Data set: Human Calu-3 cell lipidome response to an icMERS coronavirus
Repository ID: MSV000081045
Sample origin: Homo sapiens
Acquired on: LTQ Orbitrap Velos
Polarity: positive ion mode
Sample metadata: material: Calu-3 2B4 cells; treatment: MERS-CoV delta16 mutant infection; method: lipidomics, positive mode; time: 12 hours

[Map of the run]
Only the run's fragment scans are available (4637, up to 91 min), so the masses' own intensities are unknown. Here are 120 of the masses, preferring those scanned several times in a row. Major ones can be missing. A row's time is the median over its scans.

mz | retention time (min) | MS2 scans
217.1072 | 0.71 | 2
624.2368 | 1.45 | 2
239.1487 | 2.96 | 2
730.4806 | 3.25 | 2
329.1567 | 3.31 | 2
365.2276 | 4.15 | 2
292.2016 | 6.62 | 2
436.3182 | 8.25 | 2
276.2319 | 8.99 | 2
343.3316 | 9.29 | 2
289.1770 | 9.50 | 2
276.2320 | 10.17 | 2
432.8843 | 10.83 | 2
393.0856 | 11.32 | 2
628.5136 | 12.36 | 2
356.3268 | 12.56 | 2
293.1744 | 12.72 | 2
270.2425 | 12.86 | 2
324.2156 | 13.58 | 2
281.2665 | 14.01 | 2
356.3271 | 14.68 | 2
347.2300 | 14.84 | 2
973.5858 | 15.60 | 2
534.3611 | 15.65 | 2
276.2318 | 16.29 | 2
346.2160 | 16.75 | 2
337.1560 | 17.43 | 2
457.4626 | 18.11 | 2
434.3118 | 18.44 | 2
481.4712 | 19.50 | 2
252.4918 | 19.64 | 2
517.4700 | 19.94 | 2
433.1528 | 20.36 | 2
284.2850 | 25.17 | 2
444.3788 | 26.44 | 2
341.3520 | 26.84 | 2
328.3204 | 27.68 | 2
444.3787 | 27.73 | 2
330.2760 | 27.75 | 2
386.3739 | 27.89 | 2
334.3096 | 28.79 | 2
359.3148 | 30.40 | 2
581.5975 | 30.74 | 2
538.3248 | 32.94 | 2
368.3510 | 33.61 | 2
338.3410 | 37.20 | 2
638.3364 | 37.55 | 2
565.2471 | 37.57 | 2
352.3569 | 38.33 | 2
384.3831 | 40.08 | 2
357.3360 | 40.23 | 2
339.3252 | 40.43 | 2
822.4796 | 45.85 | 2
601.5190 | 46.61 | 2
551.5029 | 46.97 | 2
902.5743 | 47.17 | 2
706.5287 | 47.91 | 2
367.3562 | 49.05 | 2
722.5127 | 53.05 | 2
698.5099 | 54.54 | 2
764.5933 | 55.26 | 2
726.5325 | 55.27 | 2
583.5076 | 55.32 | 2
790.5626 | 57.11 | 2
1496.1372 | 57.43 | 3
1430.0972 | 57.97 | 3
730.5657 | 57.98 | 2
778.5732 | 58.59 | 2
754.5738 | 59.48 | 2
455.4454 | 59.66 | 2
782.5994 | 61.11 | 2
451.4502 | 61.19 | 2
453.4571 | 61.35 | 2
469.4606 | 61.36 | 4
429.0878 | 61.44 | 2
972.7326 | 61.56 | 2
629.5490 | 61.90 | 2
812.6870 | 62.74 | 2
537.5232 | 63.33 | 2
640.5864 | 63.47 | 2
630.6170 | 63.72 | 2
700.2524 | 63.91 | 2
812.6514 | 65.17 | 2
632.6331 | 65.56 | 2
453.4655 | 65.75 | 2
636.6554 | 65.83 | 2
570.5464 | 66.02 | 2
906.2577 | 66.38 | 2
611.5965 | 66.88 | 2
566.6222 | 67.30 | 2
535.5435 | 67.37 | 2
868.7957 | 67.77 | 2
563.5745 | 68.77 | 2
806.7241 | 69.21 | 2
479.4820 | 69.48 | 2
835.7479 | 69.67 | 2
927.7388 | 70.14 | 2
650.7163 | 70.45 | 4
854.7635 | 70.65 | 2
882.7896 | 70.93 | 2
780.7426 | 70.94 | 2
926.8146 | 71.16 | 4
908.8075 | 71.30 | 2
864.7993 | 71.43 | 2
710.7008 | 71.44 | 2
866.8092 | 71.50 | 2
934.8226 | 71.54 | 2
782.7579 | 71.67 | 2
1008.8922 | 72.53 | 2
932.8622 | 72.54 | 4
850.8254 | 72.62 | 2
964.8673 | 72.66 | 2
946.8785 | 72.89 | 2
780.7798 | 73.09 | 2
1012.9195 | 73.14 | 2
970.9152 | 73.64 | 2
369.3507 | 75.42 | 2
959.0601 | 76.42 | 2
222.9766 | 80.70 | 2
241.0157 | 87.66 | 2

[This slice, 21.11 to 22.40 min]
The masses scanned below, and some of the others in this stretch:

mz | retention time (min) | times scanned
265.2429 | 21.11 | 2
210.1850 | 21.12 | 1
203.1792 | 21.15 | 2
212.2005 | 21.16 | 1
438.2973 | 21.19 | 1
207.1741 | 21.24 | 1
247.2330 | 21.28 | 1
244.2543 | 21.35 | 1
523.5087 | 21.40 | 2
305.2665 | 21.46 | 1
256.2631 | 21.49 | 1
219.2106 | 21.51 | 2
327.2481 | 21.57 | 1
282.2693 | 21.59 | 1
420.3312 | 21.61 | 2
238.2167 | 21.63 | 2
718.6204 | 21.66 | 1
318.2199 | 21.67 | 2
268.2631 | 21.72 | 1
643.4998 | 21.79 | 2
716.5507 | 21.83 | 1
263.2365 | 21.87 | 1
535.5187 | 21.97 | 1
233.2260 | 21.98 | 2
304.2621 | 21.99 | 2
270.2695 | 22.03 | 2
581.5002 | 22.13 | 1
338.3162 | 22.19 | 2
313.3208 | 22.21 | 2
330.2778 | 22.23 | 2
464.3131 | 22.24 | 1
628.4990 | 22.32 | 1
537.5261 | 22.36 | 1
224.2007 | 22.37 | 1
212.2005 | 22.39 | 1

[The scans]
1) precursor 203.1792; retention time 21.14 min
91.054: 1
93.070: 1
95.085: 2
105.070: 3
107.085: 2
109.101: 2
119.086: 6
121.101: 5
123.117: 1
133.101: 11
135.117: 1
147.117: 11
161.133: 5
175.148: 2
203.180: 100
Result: Composition C15H23+; not identified further.
Fragment ions: m/z 203.180 C15H23+ precursor; m/z 175.148 C13H19+ (C2H4 lost); m/z 161.133 C12H17+ (C3H6 lost); m/z 147.117 C11H15+ (C4H8 lost); m/z 135.117 C10H15+ (C5H8 lost); m/z 133.101 C10H13+ (C5H10 lost); m/z 123.117 C9H15+ (C6H8 lost); m/z 121.101 C9H13+ (C6H10 lost); m/z 119.086 C9H11+ (C6H12 lost); m/z 109.101 C8H13+ (C7H10 lost); m/z 107.085 C8H11+ (C7H12 lost); m/z 105.070 C8H9+ (C7H14 lost); m/z 95.085 C7H11+ (C8H12 lost); m/z 93.070 C7H9+ (C8H14 lost); m/z 91.054 C7H7+ (C8H16 lost)

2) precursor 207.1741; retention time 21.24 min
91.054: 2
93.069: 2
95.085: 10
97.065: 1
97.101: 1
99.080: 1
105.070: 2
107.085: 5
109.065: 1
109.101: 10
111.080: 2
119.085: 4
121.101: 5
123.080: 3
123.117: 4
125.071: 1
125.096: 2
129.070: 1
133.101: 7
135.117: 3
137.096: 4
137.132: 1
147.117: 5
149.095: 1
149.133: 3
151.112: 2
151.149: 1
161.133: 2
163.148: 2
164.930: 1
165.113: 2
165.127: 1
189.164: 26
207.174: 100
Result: C14H23O+; most likely C14H22O as [M+H]+. No structure assigned.
Fragment ions: m/z 207.174 C14H23O+ precursor; m/z 189.164 C14H21+ (H2O lost); m/z 163.148 C12H19+ (C2H4O lost); m/z 161.133 C12H17+ (C2H6O lost); m/z 151.112 C10H15O+ (C4H8 lost); m/z 149.133 C11H17+ (C3H6O lost); m/z 147.117 C11H15+ (C3H8O lost); m/z 137.096 C9H13O+ (C5H10 lost); m/z 135.117 C10H15+ (C4H8O lost); m/z 133.101 C10H13+ (C4H10O lost); m/z 125.096 C8H13O+ (C6H10 lost); m/z 123.117 C9H15+ (C5H8O lost); m/z 123.080 C8H11O+ (C6H12 lost); m/z 121.101 C9H13+ (C5H10O lost); m/z 119.085 C9H11+ (C5H12O lost); m/z 111.080 C7H11O+ (C7H12 lost); m/z 109.101 C8H13+ (C6H10O lost); m/z 109.065 C7H9O+ (C7H14 lost); m/z 107.085 C8H11+ (C6H12O lost); m/z 105.070 C8H9+ (C6H14O lost); m/z 99.080 C6H11O+ (C8H12 lost); m/z 97.065 C6H9O+ (C8H14 lost); m/z 95.085 C7H11+ (C7H12O lost); m/z 93.069 C7H9+ (C7H14O lost); m/z 91.054 C7H7+ (C7H16O lost)

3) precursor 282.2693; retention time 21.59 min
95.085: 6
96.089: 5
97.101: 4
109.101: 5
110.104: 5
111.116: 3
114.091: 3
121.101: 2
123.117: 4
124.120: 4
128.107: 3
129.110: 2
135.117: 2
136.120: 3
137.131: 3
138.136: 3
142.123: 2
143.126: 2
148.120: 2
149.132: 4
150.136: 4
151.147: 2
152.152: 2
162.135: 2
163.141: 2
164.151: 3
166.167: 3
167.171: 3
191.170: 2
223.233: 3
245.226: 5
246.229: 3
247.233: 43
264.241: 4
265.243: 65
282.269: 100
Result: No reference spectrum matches. Formula: undetermined. Mass differences fit NH3 to 265.243, H2O + NH3 to 247.233.

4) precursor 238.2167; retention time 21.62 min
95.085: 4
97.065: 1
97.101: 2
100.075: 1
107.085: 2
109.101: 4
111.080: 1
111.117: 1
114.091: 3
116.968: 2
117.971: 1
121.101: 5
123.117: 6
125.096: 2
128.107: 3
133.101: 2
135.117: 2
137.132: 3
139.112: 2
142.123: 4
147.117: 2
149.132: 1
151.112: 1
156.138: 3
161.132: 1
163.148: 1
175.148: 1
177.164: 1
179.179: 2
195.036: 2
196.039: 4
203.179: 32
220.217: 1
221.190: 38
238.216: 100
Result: Composition C15H28NO+; not identified further.
Fragment ions: m/z 238.216 C15H28NO+ precursor; m/z 221.190 C15H25O+ (NH3 lost); m/z 203.179 C15H23+ (H2O + NH3 lost); m/z 179.179 C13H23+ (C2H5NO lost); m/z 156.138 C9H18NO+ (C6H10 lost); m/z 142.123 C8H16NO+ (C7H12 lost); m/z 139.112 C9H15O+ (C6H13N lost); m/z 137.132 C10H17+ (C5H11NO lost); m/z 135.117 C10H15+ (C5H13NO lost); m/z 128.107 C7H14NO+ (C8H14 lost); m/z 125.096 C8H13O+ (C7H15N lost); m/z 123.117 C9H15+ (C6H13NO lost); m/z 121.101 C9H13+ (C6H15NO lost); m/z 114.091 C6H12NO+ (C9H16 lost); m/z 109.101 C8H13+ (C7H15NO lost); m/z 107.085 C8H11+ (C7H17NO lost); m/z 97.101 C7H13+ (C8H15NO lost); m/z 95.085 C7H11+ (C8H17NO lost)

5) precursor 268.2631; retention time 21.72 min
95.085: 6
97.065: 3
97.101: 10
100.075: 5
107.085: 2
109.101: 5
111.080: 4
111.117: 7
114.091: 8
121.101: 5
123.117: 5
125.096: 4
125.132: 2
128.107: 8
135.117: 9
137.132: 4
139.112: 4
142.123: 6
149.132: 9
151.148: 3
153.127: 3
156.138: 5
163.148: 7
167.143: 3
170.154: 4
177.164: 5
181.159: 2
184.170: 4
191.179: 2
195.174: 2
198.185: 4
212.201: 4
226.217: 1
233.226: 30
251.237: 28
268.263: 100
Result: A weak lead: FA 17:1 amide, C17H33NO, [M+H]+.
Fragment ions: m/z 268.263 C17H34NO+ precursor; m/z 251.237 C17H31O+ (NH3 lost); m/z 233.226 C17H29+ (H2O + NH3 lost); m/z 226.217 C14H28NO+ (C3H6 lost); m/z 212.201 C13H26NO+ (C4H8 lost); m/z 198.185 C12H24NO+ (C5H10 lost); m/z 195.174 C13H23O+ (C4H11N lost); m/z 191.179 C14H23+; m/z 184.170 C11H22NO+ (C6H12 lost); m/z 181.159 C12H21O+ (C5H13N lost); m/z 170.154 C10H20NO+ (C7H14 lost); m/z 167.143 C11H19O+ (C6H15N lost); m/z 156.138 C9H18NO+ (C8H16 lost); m/z 153.127 C10H17O+ (C7H17N lost); m/z 151.148 C11H19+ (C6H15NO lost); m/z 142.123 C8H16NO+ (C9H18 lost); m/z 139.112 C9H15O+ (C8H19N lost); m/z 137.132 C10H17+ (C7H17NO lost); m/z 135.117 C10H15+; m/z 128.107 C7H14NO+ (C10H20 lost); m/z 125.132 C9H17+ (C8H17NO lost); m/z 125.096 C8H13O+ (C9H21N lost); m/z 123.117 C9H15+ (C8H19NO lost); m/z 121.101 C9H13+; m/z 114.091 C6H12NO+ (C11H22 lost); m/z 111.117 C8H15+ (C9H19NO lost); m/z 111.080 C7H11O+ (C10H23N lost); m/z 109.101 C8H13+ (C9H21NO lost); m/z 107.085 C8H11+; m/z 100.075 C5H10NO+ (C12H24 lost); m/z 97.101 C7H13+ (C10H21NO lost); m/z 97.065 C6H9O+ (C11H25N lost); m/z 95.085 C7H11+ (C10H23NO lost)

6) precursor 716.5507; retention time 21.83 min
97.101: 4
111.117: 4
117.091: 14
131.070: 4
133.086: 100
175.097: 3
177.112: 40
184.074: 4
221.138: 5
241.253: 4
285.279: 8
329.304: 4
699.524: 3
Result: [M+NH4]+ of C36H74O12; a weak lead is CCCCCCCCCCCCCCOCCOCCOCCOCCOCCOCCOCCOCCOCCOCCOCCO or something close to it. Likely class: Organooxygen compounds.
Fragment ions: m/z 285.279 C18H37O2+; m/z 241.253 C16H33O+; m/z 221.138 C10H21O5+; m/z 177.112 C8H17O4+; m/z 133.086 C6H13O3+; m/z 131.070 C6H11O3+; m/z 117.091 C6H13O2+; m/z 111.117 C8H15+

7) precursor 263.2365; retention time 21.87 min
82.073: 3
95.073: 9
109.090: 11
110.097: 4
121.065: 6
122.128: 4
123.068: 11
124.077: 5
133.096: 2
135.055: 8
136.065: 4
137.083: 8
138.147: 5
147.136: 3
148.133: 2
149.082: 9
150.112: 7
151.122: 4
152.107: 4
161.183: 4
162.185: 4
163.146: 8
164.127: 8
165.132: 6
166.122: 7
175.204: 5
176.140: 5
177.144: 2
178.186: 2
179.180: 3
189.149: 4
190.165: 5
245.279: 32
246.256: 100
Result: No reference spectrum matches. Formula: undetermined. By mass alone: 121.065 C8H9O+.

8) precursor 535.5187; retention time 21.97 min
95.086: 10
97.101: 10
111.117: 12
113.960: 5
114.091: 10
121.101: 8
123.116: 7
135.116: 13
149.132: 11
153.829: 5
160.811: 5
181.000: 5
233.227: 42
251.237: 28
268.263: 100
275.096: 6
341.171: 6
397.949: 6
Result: Ion formula probably C34H67N2O2+.
Fragment ions: m/z 268.263 C17H34NO+; m/z 251.237 C17H31O+; m/z 233.227 C17H29+; m/z 149.132 C11H17+; m/z 135.116 C10H15+; m/z 123.116 C9H15+; m/z 121.101 C9H13+; m/z 114.091 C6H12NO+; m/z 111.117 C8H15+; m/z 97.101 C7H13+; m/z 95.086 C7H11+

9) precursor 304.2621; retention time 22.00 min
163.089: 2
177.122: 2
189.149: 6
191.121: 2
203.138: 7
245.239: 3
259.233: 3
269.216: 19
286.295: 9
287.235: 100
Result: Ion formula probably C20H34NO+. This scan alone may not settle the call.

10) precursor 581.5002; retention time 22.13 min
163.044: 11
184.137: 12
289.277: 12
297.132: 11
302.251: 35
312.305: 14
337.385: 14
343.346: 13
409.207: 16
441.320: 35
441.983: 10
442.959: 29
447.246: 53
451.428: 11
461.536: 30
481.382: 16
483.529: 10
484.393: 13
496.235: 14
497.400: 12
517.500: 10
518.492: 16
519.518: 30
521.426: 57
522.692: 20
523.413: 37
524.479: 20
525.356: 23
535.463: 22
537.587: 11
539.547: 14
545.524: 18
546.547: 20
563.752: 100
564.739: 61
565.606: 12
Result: Composition C36H66N2NaO2+; not identified further. Another ion of the same compound would help confirm this. Some main peaks are unassigned, so the spectrum may be mixed.

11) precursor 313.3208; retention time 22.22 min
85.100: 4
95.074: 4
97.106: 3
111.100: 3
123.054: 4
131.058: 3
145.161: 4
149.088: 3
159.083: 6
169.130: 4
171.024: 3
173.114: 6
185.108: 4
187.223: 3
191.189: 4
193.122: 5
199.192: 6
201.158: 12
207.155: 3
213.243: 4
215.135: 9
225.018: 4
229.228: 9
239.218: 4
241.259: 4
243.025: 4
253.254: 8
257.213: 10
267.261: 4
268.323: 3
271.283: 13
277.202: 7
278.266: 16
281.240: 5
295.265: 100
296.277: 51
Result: Ion formula probably C19H41N2O+. This scan alone may not settle the call. Some main peaks are unassigned, so the spectrum may be mixed.

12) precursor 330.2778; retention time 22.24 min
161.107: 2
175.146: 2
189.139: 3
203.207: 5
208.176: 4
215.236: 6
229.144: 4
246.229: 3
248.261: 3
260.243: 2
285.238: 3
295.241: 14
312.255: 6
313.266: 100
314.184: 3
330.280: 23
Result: Composition C22H36NO+; not identified further. This scan alone may not settle the call. Some main peaks are unassigned, so the spectrum may be mixed.

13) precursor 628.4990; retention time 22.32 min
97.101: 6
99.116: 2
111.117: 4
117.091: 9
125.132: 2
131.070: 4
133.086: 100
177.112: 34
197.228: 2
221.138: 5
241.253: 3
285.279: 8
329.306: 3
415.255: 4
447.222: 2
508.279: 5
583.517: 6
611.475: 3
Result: C32H70NO10+; most likely C32H66O10 as [M+NH4]+. No structure assigned. Likely class: Organooxygen compounds.
Fragment ions: m/z 285.279 C18H37O2+; m/z 221.138 C10H21O5+; m/z 177.112 C8H17O4+; m/z 133.086 C6H13O3+; m/z 117.091 C6H13O2+; m/z 111.117 C8H15+; m/z 97.101 C7H13+
Possible structures for C32H66O10 [M+NH4]+ (probability): 0.50 CCCCCCCCCCCCCCOCCOCCOCCOCCOCCOCCOCCOCCOCCO; 0.50 not listed

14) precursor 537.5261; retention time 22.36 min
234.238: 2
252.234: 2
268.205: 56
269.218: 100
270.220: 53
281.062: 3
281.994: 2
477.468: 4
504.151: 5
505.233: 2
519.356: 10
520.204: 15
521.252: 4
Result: Ion formula probably C34H67N2O2+. The selected precursor is its M+2 isotope peak.

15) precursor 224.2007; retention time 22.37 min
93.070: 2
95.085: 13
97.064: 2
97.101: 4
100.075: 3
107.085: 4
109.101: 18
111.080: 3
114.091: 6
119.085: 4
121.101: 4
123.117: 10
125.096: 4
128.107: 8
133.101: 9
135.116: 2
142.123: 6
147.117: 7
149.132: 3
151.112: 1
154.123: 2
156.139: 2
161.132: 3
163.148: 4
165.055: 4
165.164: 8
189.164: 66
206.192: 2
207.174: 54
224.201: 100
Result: A weak lead: FA 14:2 amide, C14H25NO, [M+H]+.
Fragment ions: m/z 224.201 C14H26NO+ precursor; m/z 207.174 C14H23O+ (NH3 lost); m/z 189.164 C14H21+ (H2O + NH3 lost); m/z 165.164 C12H21+ (C2H5NO lost); m/z 163.148 C12H19+ (C2H7NO lost); m/z 161.132 C12H17+; m/z 149.132 C11H17+ (C3H9NO lost); m/z 147.117 C11H15+; m/z 142.123 C8H16NO+ (C6H10 lost); m/z 128.107 C7H14NO+ (C7H12 lost); m/z 125.096 C8H13O+ (C6H13N lost); m/z 123.117 C9H15+ (C5H11NO lost); m/z 121.101 C9H13+ (C5H13NO lost); m/z 119.085 C9H11+; m/z 114.091 C6H12NO+ (C8H14 lost); m/z 111.080 C7H11O+ (C7H15N lost); m/z 109.101 C8H13+ (C6H13NO lost); m/z 107.085 C8H11+ (C6H15NO lost); m/z 100.075 C5H10NO+ (C9H16 lost); m/z 97.101 C7H13+ (C7H13NO lost); m/z 95.085 C7H11+ (C7H15NO lost)

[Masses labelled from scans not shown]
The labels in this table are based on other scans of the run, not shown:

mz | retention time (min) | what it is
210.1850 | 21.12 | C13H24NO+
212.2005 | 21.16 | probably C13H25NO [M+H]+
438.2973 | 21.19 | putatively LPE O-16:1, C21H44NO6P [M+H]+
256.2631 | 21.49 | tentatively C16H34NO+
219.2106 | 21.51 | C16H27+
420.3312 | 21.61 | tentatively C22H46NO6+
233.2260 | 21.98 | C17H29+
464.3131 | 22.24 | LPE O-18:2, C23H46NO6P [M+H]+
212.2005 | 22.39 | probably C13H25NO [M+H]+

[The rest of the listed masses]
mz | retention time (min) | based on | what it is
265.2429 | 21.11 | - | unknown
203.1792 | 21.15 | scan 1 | C15H23+
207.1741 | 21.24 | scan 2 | probably C14H22O [M+H]+
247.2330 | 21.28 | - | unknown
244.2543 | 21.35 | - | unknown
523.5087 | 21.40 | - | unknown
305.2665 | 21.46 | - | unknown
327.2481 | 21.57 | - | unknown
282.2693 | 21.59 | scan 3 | unknown
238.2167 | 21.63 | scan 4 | C15H28NO+
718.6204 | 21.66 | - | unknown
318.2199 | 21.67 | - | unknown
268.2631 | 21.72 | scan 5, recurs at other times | tentatively FA 17:1 amide, C17H33NO [M+H]+, usually a lab contaminant (perhaps background, or a peak's tail)
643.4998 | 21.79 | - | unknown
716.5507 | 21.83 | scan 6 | tentatively CCCCCCCCCCCCCCOCCOCCOCCOCCOCCOCCOCCOCCOCCOCCOCCO or an isomer, C36H74O12 [M+NH4]+, usually a lab contaminant
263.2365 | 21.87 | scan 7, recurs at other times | unknown (perhaps background, or a peak's tail)
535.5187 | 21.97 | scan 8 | tentatively C34H67N2O2+
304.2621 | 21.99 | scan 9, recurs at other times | tentatively C20H34NO+ (perhaps background, or a peak's tail)
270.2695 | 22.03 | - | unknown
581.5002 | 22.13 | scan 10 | probably C36H66N2NaO2+ (the spectrum may be mixed)
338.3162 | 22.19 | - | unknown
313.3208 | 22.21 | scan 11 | tentatively C19H41N2O+ (the spectrum may be mixed)
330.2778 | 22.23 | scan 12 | probably C22H36NO+ (the spectrum may be mixed)
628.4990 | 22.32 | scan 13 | probably C32H66O10 [M+NH4]+
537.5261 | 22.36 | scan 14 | perhaps an isotope peak of C34H67N2O2+
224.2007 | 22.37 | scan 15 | tentatively FA 14:2 amide, C14H25NO [M+H]+